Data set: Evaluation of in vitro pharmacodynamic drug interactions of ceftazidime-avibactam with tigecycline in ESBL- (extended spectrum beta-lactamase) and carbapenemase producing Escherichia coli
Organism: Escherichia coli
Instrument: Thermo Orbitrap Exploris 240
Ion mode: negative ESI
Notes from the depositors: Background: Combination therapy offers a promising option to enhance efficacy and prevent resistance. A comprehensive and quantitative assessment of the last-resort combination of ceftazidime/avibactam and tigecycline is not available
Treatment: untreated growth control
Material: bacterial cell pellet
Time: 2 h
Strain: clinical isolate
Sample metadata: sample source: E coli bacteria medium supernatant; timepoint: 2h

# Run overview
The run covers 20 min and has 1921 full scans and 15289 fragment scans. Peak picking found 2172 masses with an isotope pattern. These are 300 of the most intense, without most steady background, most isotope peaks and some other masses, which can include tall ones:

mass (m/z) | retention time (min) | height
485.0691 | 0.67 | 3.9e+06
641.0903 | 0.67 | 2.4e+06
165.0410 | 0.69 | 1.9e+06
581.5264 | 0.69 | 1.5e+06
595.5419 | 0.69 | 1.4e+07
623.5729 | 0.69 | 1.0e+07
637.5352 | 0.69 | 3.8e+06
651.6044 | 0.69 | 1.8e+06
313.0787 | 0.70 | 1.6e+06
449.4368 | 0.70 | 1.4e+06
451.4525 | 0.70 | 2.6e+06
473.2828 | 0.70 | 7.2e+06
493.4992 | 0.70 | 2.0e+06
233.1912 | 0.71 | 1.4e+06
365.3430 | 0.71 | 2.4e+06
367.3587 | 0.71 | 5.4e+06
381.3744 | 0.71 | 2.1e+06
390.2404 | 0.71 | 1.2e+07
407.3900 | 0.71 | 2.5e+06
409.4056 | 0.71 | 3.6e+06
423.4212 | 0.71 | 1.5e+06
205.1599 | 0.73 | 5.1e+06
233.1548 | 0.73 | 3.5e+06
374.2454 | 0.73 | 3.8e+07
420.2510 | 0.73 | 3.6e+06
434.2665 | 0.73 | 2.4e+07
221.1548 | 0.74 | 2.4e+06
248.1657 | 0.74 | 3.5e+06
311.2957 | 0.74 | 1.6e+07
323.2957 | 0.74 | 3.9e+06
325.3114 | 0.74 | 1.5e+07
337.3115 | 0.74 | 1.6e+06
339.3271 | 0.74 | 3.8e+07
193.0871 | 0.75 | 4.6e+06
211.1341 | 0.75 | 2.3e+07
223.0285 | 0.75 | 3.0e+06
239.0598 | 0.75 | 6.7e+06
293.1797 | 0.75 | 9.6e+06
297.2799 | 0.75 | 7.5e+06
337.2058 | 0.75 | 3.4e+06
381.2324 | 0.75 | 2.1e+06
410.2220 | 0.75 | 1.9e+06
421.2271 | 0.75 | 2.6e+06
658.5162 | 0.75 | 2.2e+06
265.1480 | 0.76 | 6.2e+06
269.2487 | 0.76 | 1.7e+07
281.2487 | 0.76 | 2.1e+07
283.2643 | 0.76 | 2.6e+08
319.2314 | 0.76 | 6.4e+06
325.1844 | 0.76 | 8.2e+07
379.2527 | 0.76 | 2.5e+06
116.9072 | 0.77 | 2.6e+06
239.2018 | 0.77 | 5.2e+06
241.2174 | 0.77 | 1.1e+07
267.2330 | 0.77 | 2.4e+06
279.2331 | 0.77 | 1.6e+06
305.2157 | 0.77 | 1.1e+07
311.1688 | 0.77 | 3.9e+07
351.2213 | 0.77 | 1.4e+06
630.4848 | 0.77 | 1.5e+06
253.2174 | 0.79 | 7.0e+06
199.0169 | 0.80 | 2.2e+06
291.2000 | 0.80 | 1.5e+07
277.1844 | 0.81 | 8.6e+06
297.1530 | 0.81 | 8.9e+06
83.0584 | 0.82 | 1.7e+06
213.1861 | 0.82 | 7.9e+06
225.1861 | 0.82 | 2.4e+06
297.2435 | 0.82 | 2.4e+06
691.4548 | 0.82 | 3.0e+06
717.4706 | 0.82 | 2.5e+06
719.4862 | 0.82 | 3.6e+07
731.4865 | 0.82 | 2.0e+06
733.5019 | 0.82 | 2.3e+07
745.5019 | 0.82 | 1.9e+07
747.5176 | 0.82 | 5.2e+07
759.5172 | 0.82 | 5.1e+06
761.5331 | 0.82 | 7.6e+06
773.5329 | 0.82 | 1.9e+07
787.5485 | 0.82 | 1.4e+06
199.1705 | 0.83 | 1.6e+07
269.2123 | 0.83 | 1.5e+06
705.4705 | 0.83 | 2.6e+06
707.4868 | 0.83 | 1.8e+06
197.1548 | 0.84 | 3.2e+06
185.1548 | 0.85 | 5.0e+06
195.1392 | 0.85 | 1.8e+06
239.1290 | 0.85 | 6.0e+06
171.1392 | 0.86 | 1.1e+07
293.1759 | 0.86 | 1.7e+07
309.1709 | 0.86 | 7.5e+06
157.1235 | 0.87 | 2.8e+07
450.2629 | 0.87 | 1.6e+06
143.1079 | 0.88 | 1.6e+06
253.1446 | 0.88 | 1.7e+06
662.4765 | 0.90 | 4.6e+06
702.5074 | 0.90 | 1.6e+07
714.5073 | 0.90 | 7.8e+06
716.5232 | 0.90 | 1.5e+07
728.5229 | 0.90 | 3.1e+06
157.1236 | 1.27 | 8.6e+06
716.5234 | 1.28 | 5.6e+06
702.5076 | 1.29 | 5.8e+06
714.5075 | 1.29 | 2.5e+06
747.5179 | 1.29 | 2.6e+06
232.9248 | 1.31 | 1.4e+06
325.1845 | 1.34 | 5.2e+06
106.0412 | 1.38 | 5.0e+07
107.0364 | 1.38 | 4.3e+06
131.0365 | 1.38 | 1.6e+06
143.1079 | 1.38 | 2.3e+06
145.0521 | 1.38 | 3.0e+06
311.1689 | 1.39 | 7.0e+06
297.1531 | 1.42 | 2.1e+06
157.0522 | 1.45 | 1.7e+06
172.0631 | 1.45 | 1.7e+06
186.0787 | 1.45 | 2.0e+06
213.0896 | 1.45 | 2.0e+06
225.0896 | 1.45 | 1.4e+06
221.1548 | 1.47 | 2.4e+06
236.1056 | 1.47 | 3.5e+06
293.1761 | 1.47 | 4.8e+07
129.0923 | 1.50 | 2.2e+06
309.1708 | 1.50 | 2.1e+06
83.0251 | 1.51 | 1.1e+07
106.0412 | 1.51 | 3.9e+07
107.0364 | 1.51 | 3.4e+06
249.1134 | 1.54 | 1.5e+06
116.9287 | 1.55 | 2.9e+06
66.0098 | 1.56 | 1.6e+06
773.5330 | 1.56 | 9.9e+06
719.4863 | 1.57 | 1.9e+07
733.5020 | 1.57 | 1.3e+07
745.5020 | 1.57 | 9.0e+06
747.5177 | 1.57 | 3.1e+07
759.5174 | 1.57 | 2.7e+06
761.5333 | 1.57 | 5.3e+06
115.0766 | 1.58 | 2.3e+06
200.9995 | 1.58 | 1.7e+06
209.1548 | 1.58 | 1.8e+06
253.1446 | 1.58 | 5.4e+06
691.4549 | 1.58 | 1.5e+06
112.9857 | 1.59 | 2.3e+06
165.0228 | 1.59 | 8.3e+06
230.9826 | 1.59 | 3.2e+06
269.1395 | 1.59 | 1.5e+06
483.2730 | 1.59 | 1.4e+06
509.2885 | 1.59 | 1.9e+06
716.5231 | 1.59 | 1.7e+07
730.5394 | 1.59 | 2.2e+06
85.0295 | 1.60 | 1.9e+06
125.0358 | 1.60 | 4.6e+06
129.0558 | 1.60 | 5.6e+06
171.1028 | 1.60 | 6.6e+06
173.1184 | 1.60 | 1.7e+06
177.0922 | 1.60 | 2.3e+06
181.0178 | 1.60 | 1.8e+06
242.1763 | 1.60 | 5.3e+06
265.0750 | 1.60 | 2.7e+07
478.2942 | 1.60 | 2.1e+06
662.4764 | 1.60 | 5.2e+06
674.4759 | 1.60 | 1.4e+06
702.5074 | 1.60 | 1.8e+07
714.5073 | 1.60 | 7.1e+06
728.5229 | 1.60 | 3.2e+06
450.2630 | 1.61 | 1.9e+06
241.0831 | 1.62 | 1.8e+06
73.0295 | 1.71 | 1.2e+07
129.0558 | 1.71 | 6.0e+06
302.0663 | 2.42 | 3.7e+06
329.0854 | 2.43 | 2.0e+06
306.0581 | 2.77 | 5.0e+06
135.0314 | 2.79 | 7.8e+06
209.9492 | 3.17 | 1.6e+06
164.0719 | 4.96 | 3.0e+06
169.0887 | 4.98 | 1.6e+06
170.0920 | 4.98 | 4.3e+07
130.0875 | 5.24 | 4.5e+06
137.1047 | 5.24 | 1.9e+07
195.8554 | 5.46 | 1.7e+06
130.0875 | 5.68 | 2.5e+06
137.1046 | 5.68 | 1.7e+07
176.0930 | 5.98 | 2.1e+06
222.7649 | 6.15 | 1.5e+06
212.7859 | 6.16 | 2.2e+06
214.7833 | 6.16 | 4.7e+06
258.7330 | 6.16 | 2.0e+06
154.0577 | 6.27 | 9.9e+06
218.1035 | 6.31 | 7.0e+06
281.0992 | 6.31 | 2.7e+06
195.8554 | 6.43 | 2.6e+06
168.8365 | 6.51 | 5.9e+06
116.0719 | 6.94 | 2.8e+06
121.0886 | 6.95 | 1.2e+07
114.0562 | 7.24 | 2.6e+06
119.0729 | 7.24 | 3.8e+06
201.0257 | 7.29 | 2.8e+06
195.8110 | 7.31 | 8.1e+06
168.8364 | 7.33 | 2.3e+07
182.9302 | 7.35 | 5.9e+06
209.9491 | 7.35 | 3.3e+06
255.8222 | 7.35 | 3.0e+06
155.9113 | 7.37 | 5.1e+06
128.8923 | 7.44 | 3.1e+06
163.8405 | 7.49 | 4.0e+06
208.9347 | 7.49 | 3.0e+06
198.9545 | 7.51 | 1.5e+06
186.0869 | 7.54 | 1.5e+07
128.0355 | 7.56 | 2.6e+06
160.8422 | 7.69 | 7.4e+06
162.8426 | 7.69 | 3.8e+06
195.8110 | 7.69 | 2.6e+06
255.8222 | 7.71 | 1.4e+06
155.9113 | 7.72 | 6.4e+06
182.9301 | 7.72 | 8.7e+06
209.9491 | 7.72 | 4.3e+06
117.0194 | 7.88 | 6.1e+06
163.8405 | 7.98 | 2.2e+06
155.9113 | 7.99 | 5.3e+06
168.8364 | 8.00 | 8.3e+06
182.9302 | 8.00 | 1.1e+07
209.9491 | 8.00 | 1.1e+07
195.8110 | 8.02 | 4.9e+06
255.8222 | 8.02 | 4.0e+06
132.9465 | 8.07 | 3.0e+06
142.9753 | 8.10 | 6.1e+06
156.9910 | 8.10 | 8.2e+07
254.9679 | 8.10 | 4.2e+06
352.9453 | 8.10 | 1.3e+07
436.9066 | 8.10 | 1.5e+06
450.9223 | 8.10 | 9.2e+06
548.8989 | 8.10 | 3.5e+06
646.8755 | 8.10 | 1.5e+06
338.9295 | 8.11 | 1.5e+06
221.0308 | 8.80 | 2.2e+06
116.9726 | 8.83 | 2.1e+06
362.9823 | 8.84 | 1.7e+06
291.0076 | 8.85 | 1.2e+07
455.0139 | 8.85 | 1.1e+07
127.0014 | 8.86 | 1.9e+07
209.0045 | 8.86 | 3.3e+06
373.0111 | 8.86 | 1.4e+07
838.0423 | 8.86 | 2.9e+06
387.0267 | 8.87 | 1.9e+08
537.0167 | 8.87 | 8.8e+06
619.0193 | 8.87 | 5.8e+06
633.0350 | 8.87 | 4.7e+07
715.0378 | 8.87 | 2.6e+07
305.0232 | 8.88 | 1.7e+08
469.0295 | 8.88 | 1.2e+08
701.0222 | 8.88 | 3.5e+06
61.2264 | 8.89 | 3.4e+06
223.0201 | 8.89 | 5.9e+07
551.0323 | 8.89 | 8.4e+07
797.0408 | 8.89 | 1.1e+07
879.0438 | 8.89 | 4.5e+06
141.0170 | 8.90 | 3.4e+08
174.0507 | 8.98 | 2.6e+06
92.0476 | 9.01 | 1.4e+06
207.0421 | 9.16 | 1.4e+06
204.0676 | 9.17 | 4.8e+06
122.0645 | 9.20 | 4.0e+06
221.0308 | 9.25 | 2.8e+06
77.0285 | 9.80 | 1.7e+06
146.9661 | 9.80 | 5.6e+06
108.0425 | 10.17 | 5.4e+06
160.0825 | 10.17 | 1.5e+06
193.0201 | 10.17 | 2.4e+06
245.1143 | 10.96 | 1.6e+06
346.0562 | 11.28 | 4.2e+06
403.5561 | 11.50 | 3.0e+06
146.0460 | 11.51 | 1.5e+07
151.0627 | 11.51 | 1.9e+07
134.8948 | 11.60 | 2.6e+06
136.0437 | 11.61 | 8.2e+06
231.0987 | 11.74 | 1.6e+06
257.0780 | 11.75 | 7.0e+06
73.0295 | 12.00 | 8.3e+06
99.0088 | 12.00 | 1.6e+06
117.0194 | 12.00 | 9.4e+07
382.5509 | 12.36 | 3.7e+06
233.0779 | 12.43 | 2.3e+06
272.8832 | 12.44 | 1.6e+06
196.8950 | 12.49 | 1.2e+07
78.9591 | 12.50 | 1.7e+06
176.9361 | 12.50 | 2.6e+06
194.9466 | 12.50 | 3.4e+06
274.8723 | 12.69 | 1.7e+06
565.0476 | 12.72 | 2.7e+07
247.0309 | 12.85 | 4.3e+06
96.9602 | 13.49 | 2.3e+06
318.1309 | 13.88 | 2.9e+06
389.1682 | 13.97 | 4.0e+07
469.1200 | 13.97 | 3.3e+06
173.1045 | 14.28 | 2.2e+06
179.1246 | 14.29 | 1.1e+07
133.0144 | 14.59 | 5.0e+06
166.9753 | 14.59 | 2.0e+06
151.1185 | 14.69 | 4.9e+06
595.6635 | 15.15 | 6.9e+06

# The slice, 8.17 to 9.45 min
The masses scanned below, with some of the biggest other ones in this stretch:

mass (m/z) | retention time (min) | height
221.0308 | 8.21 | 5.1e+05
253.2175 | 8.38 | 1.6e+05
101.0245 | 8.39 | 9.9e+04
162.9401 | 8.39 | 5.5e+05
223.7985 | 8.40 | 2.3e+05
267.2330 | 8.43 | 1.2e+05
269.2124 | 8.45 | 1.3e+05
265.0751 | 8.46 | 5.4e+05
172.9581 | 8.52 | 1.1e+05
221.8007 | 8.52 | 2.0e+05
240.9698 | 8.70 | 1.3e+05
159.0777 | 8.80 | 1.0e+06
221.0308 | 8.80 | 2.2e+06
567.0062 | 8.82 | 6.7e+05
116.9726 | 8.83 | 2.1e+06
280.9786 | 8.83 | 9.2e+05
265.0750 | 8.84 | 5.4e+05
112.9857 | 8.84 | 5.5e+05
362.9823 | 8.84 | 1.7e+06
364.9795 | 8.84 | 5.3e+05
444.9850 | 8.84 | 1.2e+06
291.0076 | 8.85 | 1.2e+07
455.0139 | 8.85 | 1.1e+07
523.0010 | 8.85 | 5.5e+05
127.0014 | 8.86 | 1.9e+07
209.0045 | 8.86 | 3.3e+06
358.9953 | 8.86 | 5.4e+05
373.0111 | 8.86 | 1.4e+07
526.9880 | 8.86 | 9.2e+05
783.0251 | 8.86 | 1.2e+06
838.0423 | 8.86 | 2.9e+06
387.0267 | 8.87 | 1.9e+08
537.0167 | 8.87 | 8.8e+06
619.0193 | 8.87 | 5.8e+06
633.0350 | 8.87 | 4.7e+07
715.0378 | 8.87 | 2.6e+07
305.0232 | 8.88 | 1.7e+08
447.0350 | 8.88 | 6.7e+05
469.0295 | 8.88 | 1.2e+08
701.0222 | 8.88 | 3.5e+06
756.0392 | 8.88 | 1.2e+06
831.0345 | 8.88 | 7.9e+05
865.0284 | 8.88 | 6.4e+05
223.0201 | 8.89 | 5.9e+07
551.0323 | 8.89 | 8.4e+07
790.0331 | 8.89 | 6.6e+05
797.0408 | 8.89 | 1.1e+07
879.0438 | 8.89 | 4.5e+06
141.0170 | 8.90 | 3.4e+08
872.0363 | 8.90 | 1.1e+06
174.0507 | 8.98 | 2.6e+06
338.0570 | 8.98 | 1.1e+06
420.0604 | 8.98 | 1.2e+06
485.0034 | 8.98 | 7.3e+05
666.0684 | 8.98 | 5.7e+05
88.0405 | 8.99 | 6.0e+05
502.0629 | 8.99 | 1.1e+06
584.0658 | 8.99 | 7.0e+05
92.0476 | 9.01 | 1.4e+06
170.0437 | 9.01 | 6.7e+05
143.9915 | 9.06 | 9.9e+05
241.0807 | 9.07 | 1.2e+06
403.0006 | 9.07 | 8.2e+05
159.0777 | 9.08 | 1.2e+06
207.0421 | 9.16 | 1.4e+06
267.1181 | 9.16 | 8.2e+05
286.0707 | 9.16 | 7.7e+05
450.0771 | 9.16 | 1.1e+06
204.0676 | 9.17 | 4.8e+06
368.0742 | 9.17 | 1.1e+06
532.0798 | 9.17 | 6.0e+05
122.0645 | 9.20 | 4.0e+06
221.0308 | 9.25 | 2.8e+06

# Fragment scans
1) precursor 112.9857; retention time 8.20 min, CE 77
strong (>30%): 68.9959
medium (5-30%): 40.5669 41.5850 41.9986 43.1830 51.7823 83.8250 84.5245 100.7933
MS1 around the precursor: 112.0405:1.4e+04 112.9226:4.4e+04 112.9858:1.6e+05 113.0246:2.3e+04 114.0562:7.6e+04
[M-H]- of C2HF3O2; best candidate, uncertain: Trifluoroacetic acid, O=C(O)C(F)(F)F. Estimated probability 0.52. Likely class: Carboxylic acids and derivatives.
Peaks: 68.9959 CF3- (loss of CO2)
Candidates for C2HF3O2 [M-H]-, with the chance of each: Trifluoroacetic acid, O=C(O)C(F)(F)F (0.52) | other (0.48)

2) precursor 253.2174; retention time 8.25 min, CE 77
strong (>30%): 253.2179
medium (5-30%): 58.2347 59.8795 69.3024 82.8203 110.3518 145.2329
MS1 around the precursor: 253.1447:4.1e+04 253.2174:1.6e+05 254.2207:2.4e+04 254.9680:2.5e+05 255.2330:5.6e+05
Ion formula C16H29O2-; adduct and structure open. This scan alone may not settle the call. Much of the strong signal is not assigned to this ion.

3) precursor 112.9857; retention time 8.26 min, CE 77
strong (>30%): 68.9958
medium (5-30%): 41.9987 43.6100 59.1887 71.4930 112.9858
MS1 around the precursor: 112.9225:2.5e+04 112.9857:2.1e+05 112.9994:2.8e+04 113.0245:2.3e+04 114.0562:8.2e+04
[M-H]- of C2HF3O2; best candidate, uncertain: Trifluoroacetic acid, O=C(O)C(F)(F)F. Estimated probability 0.52. Likely class: Carboxylic acids and derivatives.
Peaks: 112.9858 precursor | 68.9958 CF3- (loss of CO2)
Candidates for C2HF3O2 [M-H]-, with the chance of each: Trifluoroacetic acid, O=C(O)C(F)(F)F (0.52) | other (0.48)

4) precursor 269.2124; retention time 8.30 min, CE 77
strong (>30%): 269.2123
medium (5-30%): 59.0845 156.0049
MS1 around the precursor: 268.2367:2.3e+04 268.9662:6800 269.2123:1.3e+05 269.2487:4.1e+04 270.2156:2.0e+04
Tentative composition C16H29O3-. This scan alone may not settle the call.

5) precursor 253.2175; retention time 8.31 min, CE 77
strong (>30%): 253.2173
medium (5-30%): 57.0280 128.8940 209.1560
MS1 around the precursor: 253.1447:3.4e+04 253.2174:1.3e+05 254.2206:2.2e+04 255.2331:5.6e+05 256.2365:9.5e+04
Ion formula C16H29O2-; adduct and structure open. This scan alone may not settle the call.

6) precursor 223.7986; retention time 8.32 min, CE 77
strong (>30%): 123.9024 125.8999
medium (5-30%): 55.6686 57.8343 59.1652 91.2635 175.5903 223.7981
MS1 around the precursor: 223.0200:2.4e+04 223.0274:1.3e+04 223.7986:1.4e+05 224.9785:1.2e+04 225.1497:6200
Reads as inorganic or metal-containing ion. This scan alone may not settle the call. Estimated probability 0.78.

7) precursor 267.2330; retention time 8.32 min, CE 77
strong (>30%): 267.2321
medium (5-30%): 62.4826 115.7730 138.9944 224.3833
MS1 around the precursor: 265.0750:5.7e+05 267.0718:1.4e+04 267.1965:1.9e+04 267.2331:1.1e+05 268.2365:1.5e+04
Tentative composition C17H31O2-. This scan alone may not settle the call.

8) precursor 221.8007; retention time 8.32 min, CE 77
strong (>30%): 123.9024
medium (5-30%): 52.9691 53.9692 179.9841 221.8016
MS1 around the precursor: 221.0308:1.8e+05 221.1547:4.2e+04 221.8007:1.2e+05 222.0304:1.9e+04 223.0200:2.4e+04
Reads as inorganic or metal-containing ion. Estimated probability 0.65.

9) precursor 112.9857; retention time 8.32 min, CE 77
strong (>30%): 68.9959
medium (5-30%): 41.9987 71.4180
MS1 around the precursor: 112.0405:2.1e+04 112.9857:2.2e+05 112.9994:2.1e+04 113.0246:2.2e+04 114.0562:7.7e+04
[M-H]- of C2HF3O2; best candidate, uncertain: Trifluoroacetic acid, O=C(O)C(F)(F)F. Estimated probability 0.52. Likely class: Carboxylic acids and derivatives.
Peaks: 68.9959 CF3- (loss of CO2)
Candidates for C2HF3O2 [M-H]-, with the chance of each: Trifluoroacetic acid, O=C(O)C(F)(F)F (0.52) | other (0.48)

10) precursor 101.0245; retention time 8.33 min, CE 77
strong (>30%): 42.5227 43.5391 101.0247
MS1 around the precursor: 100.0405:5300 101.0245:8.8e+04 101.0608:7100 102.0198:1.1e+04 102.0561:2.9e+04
Ion formula C4H5O3-; adduct and structure open. This scan alone may not settle the call. Much of the strong signal is not assigned to this ion.

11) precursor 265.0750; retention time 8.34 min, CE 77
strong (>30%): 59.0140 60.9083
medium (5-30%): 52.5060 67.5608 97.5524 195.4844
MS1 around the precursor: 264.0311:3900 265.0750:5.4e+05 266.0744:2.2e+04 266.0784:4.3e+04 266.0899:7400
Tentative composition C10H17O6S-. This scan alone may not settle the call. Much of the strong signal is not assigned to this ion.

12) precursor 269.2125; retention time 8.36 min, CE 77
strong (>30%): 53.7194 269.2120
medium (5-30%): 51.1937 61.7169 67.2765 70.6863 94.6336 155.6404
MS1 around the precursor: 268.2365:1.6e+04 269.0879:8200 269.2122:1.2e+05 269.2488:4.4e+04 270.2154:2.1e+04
Tentative composition C16H29O3-. This scan alone may not settle the call. Much of the strong signal is not assigned to this ion.

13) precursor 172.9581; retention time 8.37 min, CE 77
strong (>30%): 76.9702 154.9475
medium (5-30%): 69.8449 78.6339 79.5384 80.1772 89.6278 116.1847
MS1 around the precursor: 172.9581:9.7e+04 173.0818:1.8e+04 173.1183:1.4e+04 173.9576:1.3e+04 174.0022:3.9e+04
Reads as inorganic or metal-containing ion. This scan alone may not settle the call. Estimated probability 0.78.

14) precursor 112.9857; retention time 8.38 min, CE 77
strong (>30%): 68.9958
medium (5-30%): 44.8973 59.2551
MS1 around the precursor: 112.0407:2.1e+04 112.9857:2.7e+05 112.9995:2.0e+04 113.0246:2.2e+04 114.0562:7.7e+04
Likely Trifluoroacetic acid, O=C(O)C(F)(F)F (C2HF3O2, [M-H]-). This scan alone may not settle the call. Estimated probability 0.76.
Peaks: 68.9958 CF3- (loss of CO2)
Candidates for C2HF3O2 [M-H]-, with the chance of each: Trifluoroacetic acid, O=C(O)C(F)(F)F (0.76) | other (0.24)

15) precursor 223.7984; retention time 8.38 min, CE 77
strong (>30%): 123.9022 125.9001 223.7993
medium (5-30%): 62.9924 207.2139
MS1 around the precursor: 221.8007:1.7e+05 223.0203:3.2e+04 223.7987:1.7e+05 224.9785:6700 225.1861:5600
Reads as inorganic or metal-containing ion. This scan alone may not settle the call. Estimated probability 0.78.

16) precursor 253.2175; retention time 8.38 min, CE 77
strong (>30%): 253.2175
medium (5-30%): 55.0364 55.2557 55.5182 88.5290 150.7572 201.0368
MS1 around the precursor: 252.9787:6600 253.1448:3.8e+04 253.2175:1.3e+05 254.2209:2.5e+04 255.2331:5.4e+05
Tentative composition C16H29O2-. This scan alone may not settle the call. Much of the strong signal is not assigned to this ion.

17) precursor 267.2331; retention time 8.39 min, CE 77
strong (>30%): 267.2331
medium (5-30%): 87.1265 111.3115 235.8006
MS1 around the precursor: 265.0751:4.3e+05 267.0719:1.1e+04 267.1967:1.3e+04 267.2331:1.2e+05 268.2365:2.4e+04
Tentative composition C17H31O2-. This scan alone may not settle the call.

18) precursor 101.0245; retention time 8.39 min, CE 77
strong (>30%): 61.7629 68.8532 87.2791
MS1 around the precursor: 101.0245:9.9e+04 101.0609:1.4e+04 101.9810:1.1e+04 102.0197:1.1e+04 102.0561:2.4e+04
Ion formula C4H5O3-; adduct and structure open. This scan alone may not settle the call. Much of the strong signal is not assigned to this ion.

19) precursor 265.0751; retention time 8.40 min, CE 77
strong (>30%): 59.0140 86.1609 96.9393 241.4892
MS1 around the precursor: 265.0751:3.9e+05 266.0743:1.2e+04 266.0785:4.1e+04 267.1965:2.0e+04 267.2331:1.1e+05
Tentative composition C10H17O6S-. This scan alone may not settle the call. Much of the strong signal is not assigned to this ion.

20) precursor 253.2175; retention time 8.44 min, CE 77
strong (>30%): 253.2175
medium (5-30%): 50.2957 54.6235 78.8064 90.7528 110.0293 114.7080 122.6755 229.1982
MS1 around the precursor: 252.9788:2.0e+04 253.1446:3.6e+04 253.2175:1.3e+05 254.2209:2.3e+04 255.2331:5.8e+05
Ion formula C16H29O2-; adduct and structure open. This scan alone may not settle the call. Much of the strong signal is not assigned to this ion.

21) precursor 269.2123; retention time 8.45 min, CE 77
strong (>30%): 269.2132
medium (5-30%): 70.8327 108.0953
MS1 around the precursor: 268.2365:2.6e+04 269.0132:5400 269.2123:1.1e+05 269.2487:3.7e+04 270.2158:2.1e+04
Tentative composition C16H29O3-. This scan alone may not settle the call.

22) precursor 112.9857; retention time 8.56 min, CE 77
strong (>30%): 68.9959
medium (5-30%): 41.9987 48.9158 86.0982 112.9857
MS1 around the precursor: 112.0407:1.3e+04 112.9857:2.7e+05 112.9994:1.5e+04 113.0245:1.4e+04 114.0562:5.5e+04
Ion C2F3O2-, likely [M-H]- of C2HF3O2; structure open. Estimated probability 0.97. Likely class: Carboxylic acids and derivatives.
Peaks: 112.9857 precursor | 68.9959 CF3- (loss of CO2)
Candidates for C2HF3O2 [M-H]-, with the chance of each: Trifluoroacetic acid, O=C(O)C(F)(F)F (0.49) | 2,2-difluoro-2-hydroxyacetyl fluoride, O=C(F)C(O)(F)F (0.09) | difluoromethyl carbonofluoridate, O=C(F)OC(F)F (0.05) | other (0.37)

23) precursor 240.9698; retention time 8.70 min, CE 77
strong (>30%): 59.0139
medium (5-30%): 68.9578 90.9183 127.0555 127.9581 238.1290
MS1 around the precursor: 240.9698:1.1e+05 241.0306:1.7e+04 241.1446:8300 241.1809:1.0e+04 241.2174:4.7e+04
No formula scored well. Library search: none.

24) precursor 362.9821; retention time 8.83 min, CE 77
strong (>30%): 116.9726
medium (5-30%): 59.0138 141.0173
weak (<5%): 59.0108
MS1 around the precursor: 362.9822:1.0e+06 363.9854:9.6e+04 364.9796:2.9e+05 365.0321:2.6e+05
Likely salt cluster ion: C8H12O8ClNa4-. Estimated probability 0.94.

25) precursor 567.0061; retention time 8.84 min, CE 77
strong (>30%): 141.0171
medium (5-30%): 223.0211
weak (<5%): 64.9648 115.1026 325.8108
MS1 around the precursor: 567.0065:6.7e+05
Likely salt cluster ion: C12H21O16PNa5-. This scan alone may not settle the call. Estimated probability 0.74.

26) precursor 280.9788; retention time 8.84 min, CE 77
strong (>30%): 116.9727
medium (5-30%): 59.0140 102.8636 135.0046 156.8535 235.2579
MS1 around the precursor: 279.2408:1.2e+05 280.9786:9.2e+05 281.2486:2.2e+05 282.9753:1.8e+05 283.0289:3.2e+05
Reads as inorganic or metal-containing ion. Estimated probability 0.65.

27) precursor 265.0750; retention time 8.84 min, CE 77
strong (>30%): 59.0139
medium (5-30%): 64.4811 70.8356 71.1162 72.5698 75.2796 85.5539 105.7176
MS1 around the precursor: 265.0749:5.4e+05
Ion formula C10H17O6S-; adduct and structure open. This scan alone may not settle the call. Much of the strong signal is not assigned to this ion.

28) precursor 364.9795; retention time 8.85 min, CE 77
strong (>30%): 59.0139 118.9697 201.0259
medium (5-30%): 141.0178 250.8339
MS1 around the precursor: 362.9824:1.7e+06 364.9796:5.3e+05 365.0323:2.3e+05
Tentative formulas, best first: C6H11N2O12P2-, score 0.12. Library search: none.

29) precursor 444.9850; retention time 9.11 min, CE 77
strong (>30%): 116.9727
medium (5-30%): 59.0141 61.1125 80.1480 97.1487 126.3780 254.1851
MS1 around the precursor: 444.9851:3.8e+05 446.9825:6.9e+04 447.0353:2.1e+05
Reads as inorganic or metal-containing ion. This scan alone may not settle the call. Estimated probability 0.78.

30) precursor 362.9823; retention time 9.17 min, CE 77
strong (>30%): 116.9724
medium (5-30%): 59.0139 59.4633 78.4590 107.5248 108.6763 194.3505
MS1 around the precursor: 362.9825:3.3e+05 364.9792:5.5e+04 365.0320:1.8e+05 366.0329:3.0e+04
Likely salt cluster ion: C8H12O8ClNa4-. Estimated probability 0.97.

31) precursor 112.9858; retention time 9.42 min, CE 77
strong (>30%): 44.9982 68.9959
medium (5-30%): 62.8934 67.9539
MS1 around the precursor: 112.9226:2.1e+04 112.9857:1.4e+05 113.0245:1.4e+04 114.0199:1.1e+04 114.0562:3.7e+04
Ion C2F3O2-, likely [M-H]- of C2HF3O2; structure open. Much of the strong signal is not assigned to this ion.

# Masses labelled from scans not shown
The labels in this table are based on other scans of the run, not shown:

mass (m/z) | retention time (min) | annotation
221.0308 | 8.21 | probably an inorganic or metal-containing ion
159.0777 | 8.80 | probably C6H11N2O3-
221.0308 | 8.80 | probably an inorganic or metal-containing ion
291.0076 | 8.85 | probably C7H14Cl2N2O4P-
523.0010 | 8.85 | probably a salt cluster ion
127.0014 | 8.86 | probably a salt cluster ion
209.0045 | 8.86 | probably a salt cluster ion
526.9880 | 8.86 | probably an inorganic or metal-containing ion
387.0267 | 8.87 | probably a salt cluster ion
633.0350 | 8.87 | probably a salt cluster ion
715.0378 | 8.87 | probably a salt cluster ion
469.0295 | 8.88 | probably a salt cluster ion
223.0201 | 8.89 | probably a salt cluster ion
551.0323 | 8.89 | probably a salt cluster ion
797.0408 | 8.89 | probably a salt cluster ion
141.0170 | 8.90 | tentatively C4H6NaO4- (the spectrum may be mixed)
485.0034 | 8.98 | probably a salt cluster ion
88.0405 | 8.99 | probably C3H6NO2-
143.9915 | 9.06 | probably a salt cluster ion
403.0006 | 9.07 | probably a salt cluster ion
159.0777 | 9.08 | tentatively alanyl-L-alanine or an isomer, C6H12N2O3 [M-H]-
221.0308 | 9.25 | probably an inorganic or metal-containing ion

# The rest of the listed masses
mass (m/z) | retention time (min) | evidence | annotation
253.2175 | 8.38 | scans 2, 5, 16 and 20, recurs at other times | probably C16H29O2- (the spectrum may be mixed) (perhaps background, or a peak's tail)
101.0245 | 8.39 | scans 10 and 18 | probably C4H5O3- (the spectrum may be mixed)
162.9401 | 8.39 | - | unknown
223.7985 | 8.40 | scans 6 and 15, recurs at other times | probably an inorganic or metal-containing ion (perhaps background, or a peak's tail)
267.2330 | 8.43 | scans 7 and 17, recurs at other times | tentatively C17H31O2- (perhaps background, or a peak's tail)
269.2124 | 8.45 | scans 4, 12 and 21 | tentatively C16H29O3-
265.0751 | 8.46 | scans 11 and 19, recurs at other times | tentatively C10H17O6S- (the spectrum may be mixed) (perhaps background, or a peak's tail)
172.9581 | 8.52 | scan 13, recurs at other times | probably an inorganic or metal-containing ion (perhaps background, or a peak's tail)
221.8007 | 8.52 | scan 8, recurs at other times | probably an inorganic or metal-containing ion (perhaps background, or a peak's tail)
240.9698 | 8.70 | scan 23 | unknown
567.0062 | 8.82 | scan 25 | probably a salt cluster ion
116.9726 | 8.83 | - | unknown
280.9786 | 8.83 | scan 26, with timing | probably [M+Cl]- of the molecule that gives 291.0076 (C6H13Cl2N2O2P)
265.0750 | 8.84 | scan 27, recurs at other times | probably C10H17O6S- (the spectrum may be mixed) (perhaps background, or a peak's tail)
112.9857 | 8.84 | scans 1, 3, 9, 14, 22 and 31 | likely Trifluoroacetic acid, C2HF3O2 [M-H]-, usually a lab contaminant
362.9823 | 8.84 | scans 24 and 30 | probably a salt cluster ion
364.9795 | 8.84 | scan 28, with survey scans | probably an isotope peak of 362.9823
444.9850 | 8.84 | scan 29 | probably an inorganic or metal-containing ion
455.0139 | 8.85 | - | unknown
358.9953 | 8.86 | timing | probably [M+HCOO+HCOONa]- of the molecule that gives 291.0076 (C6H13Cl2N2O2P)
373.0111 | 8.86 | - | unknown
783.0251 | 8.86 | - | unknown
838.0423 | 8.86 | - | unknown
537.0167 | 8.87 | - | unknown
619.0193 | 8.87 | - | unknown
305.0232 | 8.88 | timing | probably [M+CH3COO]- of the molecule that gives 291.0076 (C6H13Cl2N2O2P)
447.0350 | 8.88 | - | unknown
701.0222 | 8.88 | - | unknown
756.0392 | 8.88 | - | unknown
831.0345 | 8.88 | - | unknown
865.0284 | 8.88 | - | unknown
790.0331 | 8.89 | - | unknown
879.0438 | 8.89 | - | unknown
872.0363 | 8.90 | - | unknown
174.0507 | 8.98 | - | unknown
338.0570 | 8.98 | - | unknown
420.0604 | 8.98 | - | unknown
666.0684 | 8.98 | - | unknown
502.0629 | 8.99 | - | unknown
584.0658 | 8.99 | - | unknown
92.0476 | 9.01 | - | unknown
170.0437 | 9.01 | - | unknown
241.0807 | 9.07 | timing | probably [M-H+CH3COONa]- of the molecule that gives 159.0777 (tentatively alanyl-L-alanine or an isomer)
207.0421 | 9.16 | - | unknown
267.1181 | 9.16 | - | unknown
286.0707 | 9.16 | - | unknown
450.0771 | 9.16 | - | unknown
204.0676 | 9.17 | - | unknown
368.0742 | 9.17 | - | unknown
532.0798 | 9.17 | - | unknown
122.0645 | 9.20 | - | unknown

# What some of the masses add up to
- At 8.85 min, 4 masses probably come from one molecule, C6H13Cl2N2O2P: 291.0076 [M+HCOO]-, 305.0232 [M+CH3COO]-, 280.9786 [M+Cl]- and 358.9953 [M+HCOO+HCOONa]-.
- At 9.08 min, 2 masses probably come from one molecule, tentatively alanyl-L-alanine or an isomer (C6H12N2O3): 159.0777 [M-H]- and 241.0807 [M-H+CH3COONa]-.